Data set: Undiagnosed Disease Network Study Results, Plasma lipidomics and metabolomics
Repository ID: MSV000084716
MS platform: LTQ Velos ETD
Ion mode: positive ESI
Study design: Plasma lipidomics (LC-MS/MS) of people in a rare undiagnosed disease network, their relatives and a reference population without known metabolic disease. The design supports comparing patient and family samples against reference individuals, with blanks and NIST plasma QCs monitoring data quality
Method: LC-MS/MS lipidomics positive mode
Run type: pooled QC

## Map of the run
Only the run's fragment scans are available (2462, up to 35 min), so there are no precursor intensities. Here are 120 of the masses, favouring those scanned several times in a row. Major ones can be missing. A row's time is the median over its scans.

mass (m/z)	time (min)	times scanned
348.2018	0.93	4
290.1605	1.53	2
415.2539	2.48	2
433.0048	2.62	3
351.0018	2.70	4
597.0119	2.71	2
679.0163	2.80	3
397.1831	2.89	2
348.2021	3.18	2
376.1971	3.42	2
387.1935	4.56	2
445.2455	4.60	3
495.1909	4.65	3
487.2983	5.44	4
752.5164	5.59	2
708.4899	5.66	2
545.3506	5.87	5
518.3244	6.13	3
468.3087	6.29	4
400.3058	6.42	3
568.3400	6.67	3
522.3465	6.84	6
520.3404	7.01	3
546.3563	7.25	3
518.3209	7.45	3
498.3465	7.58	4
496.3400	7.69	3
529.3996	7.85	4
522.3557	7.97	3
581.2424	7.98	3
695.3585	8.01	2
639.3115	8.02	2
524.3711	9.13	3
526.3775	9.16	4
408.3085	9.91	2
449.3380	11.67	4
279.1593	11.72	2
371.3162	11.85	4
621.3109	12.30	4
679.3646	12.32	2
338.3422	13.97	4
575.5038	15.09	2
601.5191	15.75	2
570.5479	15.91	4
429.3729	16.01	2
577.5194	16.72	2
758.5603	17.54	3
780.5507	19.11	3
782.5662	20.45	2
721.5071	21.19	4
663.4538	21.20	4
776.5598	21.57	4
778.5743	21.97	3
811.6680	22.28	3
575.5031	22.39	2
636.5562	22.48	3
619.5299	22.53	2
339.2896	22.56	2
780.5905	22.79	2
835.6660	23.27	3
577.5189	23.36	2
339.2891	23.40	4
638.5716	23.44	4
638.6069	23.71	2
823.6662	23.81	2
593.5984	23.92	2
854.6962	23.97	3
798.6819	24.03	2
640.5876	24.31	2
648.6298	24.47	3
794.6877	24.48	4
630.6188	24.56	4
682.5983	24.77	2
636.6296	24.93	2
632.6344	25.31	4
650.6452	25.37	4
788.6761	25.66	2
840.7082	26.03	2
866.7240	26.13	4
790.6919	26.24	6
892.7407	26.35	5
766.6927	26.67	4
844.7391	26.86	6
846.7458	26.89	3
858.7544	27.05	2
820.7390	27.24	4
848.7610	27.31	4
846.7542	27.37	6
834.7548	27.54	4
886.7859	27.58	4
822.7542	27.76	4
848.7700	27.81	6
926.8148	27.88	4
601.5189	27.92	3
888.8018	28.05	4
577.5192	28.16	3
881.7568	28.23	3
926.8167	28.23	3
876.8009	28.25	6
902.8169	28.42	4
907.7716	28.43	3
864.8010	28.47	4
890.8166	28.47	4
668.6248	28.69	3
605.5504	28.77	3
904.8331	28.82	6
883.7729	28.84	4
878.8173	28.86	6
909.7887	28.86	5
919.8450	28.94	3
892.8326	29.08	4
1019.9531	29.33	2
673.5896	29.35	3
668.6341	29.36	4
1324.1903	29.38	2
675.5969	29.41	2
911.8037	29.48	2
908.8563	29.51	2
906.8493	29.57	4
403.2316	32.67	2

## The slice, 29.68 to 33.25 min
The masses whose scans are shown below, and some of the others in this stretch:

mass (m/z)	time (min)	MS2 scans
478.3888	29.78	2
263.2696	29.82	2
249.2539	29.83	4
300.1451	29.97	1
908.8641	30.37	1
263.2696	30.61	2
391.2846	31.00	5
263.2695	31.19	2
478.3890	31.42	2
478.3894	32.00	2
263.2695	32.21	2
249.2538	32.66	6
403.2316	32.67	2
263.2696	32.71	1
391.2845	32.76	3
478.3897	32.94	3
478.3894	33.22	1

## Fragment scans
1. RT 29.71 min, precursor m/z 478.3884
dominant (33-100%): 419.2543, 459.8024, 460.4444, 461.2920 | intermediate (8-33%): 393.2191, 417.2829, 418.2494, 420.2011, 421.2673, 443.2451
Tentative composition C29H52NO4+. A better scan would help confirm this.

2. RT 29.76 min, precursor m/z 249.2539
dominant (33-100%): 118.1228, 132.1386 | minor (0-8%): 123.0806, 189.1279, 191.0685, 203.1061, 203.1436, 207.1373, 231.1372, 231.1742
Fragments with one fitting formula: 132.1386 C7H18NO+, 118.1228 C6H16NO+. No confident formula. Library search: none.

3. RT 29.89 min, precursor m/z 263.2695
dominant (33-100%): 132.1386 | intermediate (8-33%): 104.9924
Tentative composition C14H35N2O2+.
Assigned peaks:
- 132.1386 C7H18NO+

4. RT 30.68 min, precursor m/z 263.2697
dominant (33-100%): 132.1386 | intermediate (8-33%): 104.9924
Tentative composition C14H35N2O2+.
Assigned peaks:
- 132.1386 C7H18NO+

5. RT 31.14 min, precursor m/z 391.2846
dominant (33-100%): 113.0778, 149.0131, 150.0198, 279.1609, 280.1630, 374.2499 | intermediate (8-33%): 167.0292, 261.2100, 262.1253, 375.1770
Tentative composition C24H39O4+. Some main peaks are unassigned, so the spectrum may be mixed.

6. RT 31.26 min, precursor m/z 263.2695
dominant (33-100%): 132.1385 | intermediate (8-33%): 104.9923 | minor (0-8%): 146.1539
Tentative composition C14H35N2O2+.
Assigned peaks:
- 132.1385 C7H18NO+

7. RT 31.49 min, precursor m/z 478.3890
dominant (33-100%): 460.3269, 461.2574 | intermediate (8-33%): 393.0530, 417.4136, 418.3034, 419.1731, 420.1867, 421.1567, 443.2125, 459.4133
Tentative composition C29H52NO4+.

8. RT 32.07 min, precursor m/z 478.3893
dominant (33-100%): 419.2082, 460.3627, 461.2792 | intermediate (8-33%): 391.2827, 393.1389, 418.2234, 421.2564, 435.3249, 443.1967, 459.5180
Tentative composition C29H52NO4+.

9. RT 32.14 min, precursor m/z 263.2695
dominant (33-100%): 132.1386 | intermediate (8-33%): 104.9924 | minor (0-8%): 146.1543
Tentative composition C14H35N2O2+.
Assigned peaks:
- 132.1386 C7H18NO+

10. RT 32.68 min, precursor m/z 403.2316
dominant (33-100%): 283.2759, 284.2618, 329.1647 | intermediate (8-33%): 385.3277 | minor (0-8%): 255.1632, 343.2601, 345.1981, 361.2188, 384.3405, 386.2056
Tentative composition C20H35O8+. A better scan would help confirm this.

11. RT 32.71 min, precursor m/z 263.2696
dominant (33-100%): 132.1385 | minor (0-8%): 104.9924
Tentative composition C14H35N2O2+.
Assigned peaks:
- 132.1385 C7H18NO+

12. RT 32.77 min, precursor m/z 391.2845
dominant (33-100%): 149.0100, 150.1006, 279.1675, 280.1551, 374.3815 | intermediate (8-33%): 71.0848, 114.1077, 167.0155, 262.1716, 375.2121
Tentative composition C24H39O4+. Some main peaks are unassigned, so the spectrum may be mixed.

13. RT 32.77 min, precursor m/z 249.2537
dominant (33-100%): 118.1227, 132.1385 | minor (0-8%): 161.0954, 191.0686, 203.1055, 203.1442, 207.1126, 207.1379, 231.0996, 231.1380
Fragments with one fitting formula: 132.1385 C7H18NO+, 118.1227 C6H16NO+. No confident formula. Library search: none.

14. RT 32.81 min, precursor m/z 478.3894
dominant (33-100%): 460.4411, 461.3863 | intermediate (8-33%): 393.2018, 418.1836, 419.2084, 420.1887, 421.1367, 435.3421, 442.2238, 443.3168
Tentative composition C29H52NO4+.

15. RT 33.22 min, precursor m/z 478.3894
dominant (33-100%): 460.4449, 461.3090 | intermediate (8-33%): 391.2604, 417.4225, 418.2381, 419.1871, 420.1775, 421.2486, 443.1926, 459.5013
Tentative composition C29H52NO4+.

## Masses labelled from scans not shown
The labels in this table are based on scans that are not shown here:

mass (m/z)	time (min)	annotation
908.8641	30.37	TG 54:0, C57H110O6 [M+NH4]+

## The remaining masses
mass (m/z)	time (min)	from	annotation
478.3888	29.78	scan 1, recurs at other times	tentatively C29H52NO4+ (perhaps background, or a peak's tail)
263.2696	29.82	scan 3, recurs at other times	tentatively C14H35N2O2+ (perhaps background, or a peak's tail)
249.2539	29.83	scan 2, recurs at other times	no label (perhaps background, or a peak's tail)
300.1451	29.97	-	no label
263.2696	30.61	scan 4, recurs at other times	tentatively C14H35N2O2+ (perhaps background, or a peak's tail)
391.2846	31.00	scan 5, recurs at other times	tentatively C24H39O4+ (the spectrum may be mixed) (perhaps background, or a peak's tail)
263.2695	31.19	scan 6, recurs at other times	tentatively C14H35N2O2+ (perhaps background, or a peak's tail)
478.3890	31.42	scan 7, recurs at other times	tentatively C29H52NO4+ (perhaps background, or a peak's tail)
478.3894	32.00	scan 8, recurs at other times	tentatively C29H52NO4+ (perhaps background, or a peak's tail)
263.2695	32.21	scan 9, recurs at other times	tentatively C14H35N2O2+ (perhaps background, or a peak's tail)
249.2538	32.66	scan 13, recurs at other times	no label (perhaps background, or a peak's tail)
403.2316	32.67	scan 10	tentatively C20H35O8+
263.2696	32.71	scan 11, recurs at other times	tentatively C14H35N2O2+ (perhaps background, or a peak's tail)
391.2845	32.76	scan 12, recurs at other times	tentatively C24H39O4+ (the spectrum may be mixed) (perhaps background, or a peak's tail)
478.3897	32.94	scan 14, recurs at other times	tentatively C29H52NO4+ (perhaps background, or a peak's tail)
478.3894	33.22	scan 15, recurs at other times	tentatively C29H52NO4+ (perhaps background, or a peak's tail)